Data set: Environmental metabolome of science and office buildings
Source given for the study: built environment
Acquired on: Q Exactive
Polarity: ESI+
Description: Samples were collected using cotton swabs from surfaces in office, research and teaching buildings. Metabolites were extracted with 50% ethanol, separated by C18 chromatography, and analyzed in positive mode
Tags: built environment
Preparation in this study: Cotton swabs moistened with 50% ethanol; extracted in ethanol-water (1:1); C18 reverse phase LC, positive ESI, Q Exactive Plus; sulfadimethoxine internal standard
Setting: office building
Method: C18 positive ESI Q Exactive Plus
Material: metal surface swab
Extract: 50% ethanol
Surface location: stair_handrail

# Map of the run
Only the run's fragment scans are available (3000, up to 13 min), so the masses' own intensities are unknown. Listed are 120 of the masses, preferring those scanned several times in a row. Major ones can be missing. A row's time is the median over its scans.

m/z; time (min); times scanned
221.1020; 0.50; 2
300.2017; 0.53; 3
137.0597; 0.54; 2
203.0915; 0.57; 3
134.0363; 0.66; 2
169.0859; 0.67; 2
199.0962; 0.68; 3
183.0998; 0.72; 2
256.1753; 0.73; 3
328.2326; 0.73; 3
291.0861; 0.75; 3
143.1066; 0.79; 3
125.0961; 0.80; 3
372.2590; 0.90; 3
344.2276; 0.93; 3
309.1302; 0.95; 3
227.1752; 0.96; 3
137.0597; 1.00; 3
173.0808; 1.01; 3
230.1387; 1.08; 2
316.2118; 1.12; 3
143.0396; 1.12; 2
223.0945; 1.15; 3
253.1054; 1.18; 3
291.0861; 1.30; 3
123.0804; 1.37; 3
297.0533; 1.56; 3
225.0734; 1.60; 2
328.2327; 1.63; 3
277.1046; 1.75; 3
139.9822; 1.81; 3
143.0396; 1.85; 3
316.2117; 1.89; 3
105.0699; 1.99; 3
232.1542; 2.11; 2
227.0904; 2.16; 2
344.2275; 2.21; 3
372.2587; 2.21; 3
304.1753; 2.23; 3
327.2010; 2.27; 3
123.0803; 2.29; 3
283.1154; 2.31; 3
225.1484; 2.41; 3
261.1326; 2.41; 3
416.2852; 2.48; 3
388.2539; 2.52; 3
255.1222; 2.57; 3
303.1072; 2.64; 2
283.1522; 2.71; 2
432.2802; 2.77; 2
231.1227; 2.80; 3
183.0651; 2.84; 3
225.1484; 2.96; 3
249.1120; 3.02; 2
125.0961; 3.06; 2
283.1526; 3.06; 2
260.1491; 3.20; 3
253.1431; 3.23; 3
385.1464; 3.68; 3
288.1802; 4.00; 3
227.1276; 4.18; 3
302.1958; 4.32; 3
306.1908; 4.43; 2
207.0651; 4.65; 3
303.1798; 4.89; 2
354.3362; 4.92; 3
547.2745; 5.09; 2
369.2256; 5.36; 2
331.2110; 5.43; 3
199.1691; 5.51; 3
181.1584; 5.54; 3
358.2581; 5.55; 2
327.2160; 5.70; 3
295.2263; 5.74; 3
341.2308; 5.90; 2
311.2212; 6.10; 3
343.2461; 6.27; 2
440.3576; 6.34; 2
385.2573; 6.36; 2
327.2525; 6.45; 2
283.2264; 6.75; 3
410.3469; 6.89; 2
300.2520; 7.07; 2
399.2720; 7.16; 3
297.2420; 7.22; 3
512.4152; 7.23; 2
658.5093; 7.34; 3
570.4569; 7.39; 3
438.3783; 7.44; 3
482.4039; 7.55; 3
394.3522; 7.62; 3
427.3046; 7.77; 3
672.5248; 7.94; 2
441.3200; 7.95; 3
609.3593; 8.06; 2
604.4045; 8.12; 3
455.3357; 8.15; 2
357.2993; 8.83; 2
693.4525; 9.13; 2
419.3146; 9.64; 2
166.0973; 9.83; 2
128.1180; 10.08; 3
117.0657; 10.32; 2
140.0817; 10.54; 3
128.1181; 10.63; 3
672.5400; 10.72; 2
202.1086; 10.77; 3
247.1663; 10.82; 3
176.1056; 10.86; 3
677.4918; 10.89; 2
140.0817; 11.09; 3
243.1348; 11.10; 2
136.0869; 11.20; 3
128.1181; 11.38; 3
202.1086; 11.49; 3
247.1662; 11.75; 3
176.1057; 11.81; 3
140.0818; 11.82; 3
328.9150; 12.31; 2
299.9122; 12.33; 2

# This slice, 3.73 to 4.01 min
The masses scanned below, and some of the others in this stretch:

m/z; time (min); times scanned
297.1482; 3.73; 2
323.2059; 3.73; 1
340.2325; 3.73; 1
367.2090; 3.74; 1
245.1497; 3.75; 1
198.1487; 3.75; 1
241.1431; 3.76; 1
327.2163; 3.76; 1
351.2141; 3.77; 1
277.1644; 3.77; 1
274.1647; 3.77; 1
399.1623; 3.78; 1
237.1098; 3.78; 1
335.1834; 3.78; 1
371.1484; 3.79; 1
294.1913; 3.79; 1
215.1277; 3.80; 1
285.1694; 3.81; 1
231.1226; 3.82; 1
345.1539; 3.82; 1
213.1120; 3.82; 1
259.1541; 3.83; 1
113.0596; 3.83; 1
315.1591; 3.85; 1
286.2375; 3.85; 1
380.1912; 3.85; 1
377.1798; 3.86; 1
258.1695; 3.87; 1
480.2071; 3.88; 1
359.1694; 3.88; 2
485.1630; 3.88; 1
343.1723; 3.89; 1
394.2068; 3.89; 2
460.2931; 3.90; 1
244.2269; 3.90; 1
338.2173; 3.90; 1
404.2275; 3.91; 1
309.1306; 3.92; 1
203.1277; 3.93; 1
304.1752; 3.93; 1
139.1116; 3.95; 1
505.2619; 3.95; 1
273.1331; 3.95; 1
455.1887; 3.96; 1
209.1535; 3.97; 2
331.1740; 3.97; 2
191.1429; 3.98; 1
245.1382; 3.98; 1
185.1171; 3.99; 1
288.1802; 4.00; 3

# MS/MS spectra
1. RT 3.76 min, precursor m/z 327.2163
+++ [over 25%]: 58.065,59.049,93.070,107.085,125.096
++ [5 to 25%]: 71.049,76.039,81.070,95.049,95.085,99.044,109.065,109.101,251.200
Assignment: Assigned ions: 107.085 C8H11+, 59.049 C3H7O+. Likely formula C18H30O5 ([M+H]+, ion C18H31O5+).

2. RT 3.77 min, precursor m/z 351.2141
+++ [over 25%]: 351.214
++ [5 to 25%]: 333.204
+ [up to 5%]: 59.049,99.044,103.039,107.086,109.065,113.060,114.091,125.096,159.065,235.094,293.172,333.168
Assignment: Mass differences fit H2O to 333.204. Likely formula C18H32O5 ([M+Na]+, ion C18H32NaO5+). A better scan would help confirm this.

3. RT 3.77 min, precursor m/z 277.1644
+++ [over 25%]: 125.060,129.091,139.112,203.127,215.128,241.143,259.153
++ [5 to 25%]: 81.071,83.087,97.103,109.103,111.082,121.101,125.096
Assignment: Mass differences fit H2O to 259.153, 2 H2O to 241.143. Peaks explained: 259.153 C13H23O5+, 215.128 C11H19O4+. Probably MG 10:1;O2, C13H24O6, as [M+H]+.

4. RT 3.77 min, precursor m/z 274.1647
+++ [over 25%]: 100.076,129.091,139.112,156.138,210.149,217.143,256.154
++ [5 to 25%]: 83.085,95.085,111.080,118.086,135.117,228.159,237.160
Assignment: Peaks explained: 256.154 C13H22NO4+, 217.143 C11H21O4+, 210.149 C12H20NO2+, 156.138 C9H18NO+, 139.112 C9H15O+, 100.076 C5H10NO+. Likely formula C13H23NO5 ([M+H]+, ion C13H24NO5+).
Candidates for C13H23NO5 [M+H]+, with the chance of each: O=C(O)CCCCCCCCCC(=O)NCC(=O)O (in silico) 19% | other 81%

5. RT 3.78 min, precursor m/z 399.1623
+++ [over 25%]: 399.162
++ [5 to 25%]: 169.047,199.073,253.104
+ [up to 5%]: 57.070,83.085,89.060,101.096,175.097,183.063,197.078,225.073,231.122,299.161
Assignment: Mass differences fit C6H10O4 to 253.104. Fragment formulas: 253.104 C11H18NaO5+, 231.122 C11H19O5+, 197.078 C8H14NaO4+, 169.047 C6H10NaO4+. Best ion formula, uncertain: C17H28NaO9+.

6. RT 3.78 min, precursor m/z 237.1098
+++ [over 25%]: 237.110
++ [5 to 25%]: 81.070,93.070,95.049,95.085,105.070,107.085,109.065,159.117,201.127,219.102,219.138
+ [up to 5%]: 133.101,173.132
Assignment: Composition C11H18NaO4+; not identified further. This ion alone may not settle the call.

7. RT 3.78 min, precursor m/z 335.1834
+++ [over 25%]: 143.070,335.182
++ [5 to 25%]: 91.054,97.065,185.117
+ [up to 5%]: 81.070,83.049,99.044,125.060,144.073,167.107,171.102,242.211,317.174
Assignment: Mass differences fit H2O to 317.174. Likely formula C17H28O5 ([M+Na]+, ion C17H28NaO5+). A better scan would help confirm this.

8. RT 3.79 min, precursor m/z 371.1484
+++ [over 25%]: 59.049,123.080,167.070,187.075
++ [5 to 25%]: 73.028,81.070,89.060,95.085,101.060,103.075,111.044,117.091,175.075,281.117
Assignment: Fragments: 167.070 C9H11O3+, 59.049 C3H7O+. Composition C21H23O6+; not identified further.

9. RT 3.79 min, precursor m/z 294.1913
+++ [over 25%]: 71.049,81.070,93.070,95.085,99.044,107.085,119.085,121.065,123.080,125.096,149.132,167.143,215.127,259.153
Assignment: Appears at about the same time as scan 3, and the two masses fit one molecule, C13H24O6, as [M+H]+ there and [M+NH4]+ here. The ion is then C13H28NO6+.

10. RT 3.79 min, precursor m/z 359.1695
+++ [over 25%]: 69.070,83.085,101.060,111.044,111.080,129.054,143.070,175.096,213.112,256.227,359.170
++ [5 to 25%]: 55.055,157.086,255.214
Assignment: Mass differences fit C6H10O4 to 213.112. Fragment formulas: 175.096 C8H15O4+, 143.070 C7H11O3+, 111.044 C6H7O2+, 83.085 C6H11+. Best ion formula, uncertain: C17H27O8+.

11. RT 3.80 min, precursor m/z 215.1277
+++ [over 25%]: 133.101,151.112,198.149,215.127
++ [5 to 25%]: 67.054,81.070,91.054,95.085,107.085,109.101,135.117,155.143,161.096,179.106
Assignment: Mass differences fit 2 H2O to 179.106, 3 H2O to 161.096, CH2O2 + H2O to 151.112. Fragments: 151.112 C10H15O+, 133.101 C10H13+, 109.101 C8H13+, 95.085 C7H11+. A weak lead: FA 11:2;O2, C11H18O4, [M+H]+.

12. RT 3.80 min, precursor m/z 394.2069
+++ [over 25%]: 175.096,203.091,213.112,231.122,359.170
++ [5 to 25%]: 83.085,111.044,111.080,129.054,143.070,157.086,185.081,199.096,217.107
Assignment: Assigned ions: 231.122 C11H19O5+, 213.112 C11H17O4+. Likely formula C17H28O9 ([M+NH4]+, ion C17H32NO9+).

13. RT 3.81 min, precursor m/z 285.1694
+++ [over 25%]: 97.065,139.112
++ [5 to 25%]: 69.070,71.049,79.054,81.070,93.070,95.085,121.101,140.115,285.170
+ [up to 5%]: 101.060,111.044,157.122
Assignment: Composition C15H25O5+; not identified further.

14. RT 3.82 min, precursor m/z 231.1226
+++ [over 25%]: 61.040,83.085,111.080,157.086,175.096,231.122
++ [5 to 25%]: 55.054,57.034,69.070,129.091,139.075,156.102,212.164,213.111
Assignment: Fragment formulas: 175.096 C8H15O4+, 157.086 C8H13O3+, 111.080 C7H11O+, 83.085 C6H11+. Composition C11H19O5+; not identified further.

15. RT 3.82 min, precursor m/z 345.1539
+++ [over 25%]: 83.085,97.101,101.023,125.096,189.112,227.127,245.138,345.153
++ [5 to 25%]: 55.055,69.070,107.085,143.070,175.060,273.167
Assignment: Peaks explained: 245.138 C12H21O5+, 189.112 C9H17O4+, 125.096 C8H13O+, 101.023 C4H5O3+, 97.101 C7H13+, 83.085 C6H11+. Composition C16H25O8+; not identified further.

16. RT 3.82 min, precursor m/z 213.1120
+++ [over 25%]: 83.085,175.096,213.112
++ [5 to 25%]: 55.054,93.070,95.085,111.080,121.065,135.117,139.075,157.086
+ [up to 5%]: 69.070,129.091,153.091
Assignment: Fragment formulas: 175.096 C8H15O4+, 83.085 C6H11+. Composition C11H17O4+; not identified further.

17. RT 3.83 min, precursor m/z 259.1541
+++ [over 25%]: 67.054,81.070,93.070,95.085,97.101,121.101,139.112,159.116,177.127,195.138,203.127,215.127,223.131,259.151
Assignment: Elutes with scan 3, and the two masses fit one molecule, C13H24O6, as [M+H]+ there and [M+H-H2O]+ here. So this ion is probably C13H23O5+.

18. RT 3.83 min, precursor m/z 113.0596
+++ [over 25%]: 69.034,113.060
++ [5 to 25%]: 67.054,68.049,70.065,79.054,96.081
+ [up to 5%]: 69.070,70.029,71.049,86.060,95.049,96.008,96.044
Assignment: Fragments with one fitting formula: 79.054 C6H7+, 69.070 C5H9+, 69.034 C4H5O+, 68.049 C4H6N+, 67.054 C5H7+. No confident formula. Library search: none.

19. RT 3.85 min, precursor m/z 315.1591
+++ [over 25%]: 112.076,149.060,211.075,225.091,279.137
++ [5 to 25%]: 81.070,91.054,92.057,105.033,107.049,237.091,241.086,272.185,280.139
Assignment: Fragment formulas: 279.137 C19H19O2+, 237.091 C16H13O2+, 225.091 C15H13O2+, 211.075 C14H11O2+, 149.060 C9H9O2+, 91.054 C7H7+. Likely formula C19H22O4 ([M+H]+, ion C19H23O4+).
Candidates for C19H22O4 [M+H]+, with the chance of each: Oc1ccc2cc1Oc1ccc(cc1)CCC(O)CC(O)CC2 19% | Oc1ccc2cc1Oc1ccc(cc1)C(O)CC(O)CCCC2 4% | Oc1ccc2cc1-c1cc(ccc1O)CCC(O)CC(O)CC2 4% | other 73%

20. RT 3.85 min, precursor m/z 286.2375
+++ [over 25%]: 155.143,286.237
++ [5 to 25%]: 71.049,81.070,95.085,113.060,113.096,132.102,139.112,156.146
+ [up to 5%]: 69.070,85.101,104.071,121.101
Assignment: Assigned product ions: 155.143 C10H19O+, 132.102 C6H14NO2+. Composition C16H32NO3+; not identified further.

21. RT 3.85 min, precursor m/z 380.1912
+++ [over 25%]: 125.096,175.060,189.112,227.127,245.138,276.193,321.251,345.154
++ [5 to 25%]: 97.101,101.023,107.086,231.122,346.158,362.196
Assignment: Mass differences fit H2O + NH3 to 345.154. Assigned ions: 345.154 C16H25O8+, 245.138 C12H21O5+, 227.127 C12H19O4+. Best ion formula, uncertain: C16H30NO9+.

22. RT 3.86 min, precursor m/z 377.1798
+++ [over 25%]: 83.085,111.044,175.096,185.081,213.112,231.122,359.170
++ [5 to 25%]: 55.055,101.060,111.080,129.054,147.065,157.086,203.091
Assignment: Comes out with scan 12, and together they fit one molecule, C17H28O9, as [M+NH4]+ there and [M+H]+ here. Going by this scan only: Likely magnesium adduct ion: MgC17H27N3O5+.

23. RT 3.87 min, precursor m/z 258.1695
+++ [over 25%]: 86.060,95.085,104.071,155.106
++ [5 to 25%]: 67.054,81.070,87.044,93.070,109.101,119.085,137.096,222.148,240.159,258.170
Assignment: Assigned product ions: 155.106 C9H15O2+, 104.071 C4H10NO2+, 86.060 C4H8NO+. Likely formula C13H23NO4 ([M+H]+, ion C13H24NO4+).

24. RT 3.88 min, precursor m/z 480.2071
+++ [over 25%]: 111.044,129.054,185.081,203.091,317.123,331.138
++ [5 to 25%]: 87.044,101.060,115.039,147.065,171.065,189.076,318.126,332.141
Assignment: Likely formula C20H30O12 ([M+NH4]+, ion C20H34NO12+). Class: Glycerolipids.

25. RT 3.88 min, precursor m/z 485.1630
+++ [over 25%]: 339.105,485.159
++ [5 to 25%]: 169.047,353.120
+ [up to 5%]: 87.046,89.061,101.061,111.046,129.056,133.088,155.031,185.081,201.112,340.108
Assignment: Elutes with scan 24, and together they fit one molecule, C20H30O12, as [M+NH4]+ there and [M+Na]+ here. Going by this scan only: Mass differences fit C5H8O4 to 353.120, C6H10O4 to 339.105. No confident formula. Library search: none.

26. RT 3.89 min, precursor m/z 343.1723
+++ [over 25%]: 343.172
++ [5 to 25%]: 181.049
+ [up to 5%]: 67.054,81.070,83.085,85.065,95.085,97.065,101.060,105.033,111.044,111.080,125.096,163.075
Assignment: Likely formula C15H28O7 ([M+Na]+, ion C15H28NaO7+). This ion alone may not settle the call.

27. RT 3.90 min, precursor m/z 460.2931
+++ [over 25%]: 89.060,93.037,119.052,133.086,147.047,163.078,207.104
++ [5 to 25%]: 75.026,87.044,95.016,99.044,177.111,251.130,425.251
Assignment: Best ion formula, uncertain: C20H46NO8S+. The call may need more than this one scan.
Candidates for C20H42O8S [M+NH4]+, with the chance of each: CCCCCCCCCCCCOCCOCCOCCOCCOS(=O)(=O)O 30% | other 70%

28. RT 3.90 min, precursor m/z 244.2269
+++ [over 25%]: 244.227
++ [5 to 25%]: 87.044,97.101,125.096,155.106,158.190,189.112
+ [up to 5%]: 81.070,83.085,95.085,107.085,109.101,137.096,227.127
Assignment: Peaks explained: 158.190 C10H24N+, 87.044 C4H7O2+. Composition C14H30NO2+; not identified further.

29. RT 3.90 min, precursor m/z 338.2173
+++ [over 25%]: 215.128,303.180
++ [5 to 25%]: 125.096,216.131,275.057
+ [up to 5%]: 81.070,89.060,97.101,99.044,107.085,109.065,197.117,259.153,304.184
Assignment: Appears at about the same time as scan 26, and together they fit one molecule, C15H28O7, as [M+Na]+ there and [M+NH4]+ here. The ion is then C15H32NO7+.

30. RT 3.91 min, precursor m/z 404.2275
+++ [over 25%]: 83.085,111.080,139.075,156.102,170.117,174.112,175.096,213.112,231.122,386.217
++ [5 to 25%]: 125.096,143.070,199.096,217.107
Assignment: Fragments: 386.217 C19H32NO7+, 170.117 C9H16NO2+, 156.102 C8H14NO2+, 139.075 C8H11O2+. Composition C19H34NO8+; not identified further.

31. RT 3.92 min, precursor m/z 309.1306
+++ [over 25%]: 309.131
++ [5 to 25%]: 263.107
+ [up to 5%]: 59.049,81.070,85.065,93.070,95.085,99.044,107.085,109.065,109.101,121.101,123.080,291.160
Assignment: Peaks explained: 123.080 C8H11O+, 109.065 C7H9O+, 99.044 C5H7O2+, 59.049 C3H7O+. Best ion formula, uncertain: C14H22NaO6+.

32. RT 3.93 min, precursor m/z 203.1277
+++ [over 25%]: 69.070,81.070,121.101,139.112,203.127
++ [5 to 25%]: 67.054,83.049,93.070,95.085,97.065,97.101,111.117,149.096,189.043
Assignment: Assigned product ions: 139.112 C9H15O+, 121.101 C9H13+, 81.070 C6H9+, 69.070 C5H9+. C10H18O4, seen as [M+H]+. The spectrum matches Sebacic acid, O=C(O)CCCCCCCCC(=O)O (MSI level 2).

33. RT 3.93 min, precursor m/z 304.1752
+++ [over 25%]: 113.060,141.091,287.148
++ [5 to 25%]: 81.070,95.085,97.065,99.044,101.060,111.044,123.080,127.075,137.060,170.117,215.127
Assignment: Assigned product ions: 141.091 C8H13O2+, 113.060 C6H9O2+. Composition C14H26NO6+; not identified further.

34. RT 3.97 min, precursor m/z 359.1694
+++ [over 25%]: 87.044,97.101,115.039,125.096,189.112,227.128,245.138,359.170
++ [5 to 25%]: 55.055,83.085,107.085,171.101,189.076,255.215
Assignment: Comes out with scan 12, and together they fit one molecule, C17H28O9, as [M+NH4]+ there and [M+H-H2O]+ here. That would make the ion C17H27O8+.

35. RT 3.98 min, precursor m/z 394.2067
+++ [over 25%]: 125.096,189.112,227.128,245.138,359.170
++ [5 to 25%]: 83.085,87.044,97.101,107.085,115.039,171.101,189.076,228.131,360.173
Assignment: Mass differences fit H2O + NH3 to 359.170. Assigned ions: 359.170 C17H27O8+, 245.138 C12H21O5+, 227.128 C12H19O4+, 189.112 C9H17O4+, 189.076 C8H13O5+, 125.096 C8H13O+. Best ion formula, uncertain: C17H32NO9+.

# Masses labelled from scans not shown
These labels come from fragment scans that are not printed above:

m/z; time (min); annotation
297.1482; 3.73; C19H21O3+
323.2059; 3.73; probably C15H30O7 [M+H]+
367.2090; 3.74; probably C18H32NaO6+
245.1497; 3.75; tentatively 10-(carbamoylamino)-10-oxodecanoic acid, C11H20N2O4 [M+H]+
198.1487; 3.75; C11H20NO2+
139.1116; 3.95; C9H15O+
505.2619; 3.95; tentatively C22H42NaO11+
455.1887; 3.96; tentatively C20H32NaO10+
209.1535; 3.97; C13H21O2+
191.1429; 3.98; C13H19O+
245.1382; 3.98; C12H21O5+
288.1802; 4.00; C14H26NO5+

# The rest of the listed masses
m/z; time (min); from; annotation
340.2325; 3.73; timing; probably [M+NH4]+ of the molecule that gives 323.2059 (C15H30O7)
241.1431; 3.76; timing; probably [M+H-2H2O]+ of the molecule that gives 277.1644 (likely MG 10:1;O2)
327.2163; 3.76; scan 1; probably C18H30O5 [M+H]+
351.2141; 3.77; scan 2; probably C18H32O5 [M+Na]+
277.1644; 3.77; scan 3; likely MG 10:1;O2, C13H24O6 [M+H]+
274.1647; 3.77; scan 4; probably C13H23NO5 [M+H]+
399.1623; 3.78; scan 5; tentatively C17H28NaO9+
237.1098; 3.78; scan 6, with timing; probably [M+Na]+ of the molecule that gives 215.1277 (tentatively FA 11:2;O2)
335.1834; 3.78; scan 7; probably C17H28O5 [M+Na]+
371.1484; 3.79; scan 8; C21H23O6+
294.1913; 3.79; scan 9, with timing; probably [M+NH4]+ of the molecule that gives 277.1644 (likely MG 10:1;O2)
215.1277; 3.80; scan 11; tentatively FA 11:2;O2, C11H18O4 [M+H]+
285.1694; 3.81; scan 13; C15H25O5+
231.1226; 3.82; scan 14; C11H19O5+
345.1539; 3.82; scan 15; C16H25O8+
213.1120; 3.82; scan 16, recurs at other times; C11H17O4+ (perhaps background, or a peak's tail)
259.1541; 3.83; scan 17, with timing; probably [M+H-H2O]+ of the molecule that gives 277.1644 (likely MG 10:1;O2)
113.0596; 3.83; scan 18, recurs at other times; unassigned (perhaps background, or a peak's tail)
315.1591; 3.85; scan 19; probably C19H22O4 [M+H]+
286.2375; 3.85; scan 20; C16H32NO3+
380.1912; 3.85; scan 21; tentatively C16H30NO9+
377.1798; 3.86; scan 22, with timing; probably [M+H]+ of the molecule that gives 394.2068 (C17H28O9)
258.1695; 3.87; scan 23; probably C13H23NO4 [M+H]+
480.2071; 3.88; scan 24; probably C20H30O12 [M+NH4]+
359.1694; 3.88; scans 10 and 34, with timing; probably [M+H-H2O]+ of the molecule that gives 394.2068 (C17H28O9)
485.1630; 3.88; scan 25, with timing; probably [M+Na]+ of the molecule that gives 480.2071 (C20H30O12)
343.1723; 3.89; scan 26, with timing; probably [M+Na]+ of the molecule that gives 338.2173 (C15H28O7)
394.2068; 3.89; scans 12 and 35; probably C17H28O9 [M+NH4]+
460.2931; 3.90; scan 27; tentatively C20H46NO8S+
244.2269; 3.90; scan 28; C14H30NO2+
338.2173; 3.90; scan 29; probably C15H28O7 [M+NH4]+ (the spectrum may be mixed)
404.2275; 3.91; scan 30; C19H34NO8+
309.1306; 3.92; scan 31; tentatively C14H22NaO6+
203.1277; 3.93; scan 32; putatively Sebacic acid, C10H18O4 [M+H]+
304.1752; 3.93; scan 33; C14H26NO6+
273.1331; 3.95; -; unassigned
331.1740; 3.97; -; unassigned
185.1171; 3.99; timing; probably [M+H-H2O]+ of the molecule that gives 203.1277 (putatively Sebacic acid)

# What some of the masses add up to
- At 3.73 min, 2 masses probably come from one molecule, C15H30O7: 323.2059 [M+H]+ and 340.2325 [M+NH4]+.
- At 3.77 min, 4 masses probably come from one molecule, likely MG 10:1;O2 (C13H24O6): 277.1644 [M+H]+, 294.1913 [M+NH4]+, 259.1541 [M+H-H2O]+ and 241.1431 [M+H-2H2O]+.
- At 3.80 min, 2 masses probably come from one molecule, tentatively FA 11:2;O2 (C11H18O4): 215.1277 [M+H]+ and 237.1098 [M+Na]+.
- At 3.88 min, 2 masses probably come from one molecule, C20H30O12: 480.2071 [M+NH4]+ and 485.1630 [M+Na]+.
- At 3.89 min, 3 masses probably come from one molecule, C17H28O9: 394.2068 [M+NH4]+, 377.1798 [M+H]+ and 359.1694 [M+H-H2O]+.
- At 3.90 min, 2 masses probably come from one molecule, C15H28O7: 338.2173 [M+NH4]+ and 343.1723 [M+Na]+.
- At 3.93 min, 2 masses probably come from one molecule, putatively Sebacic acid (C10H18O4): 203.1277 [M+H]+ and 185.1171 [M+H-H2O]+.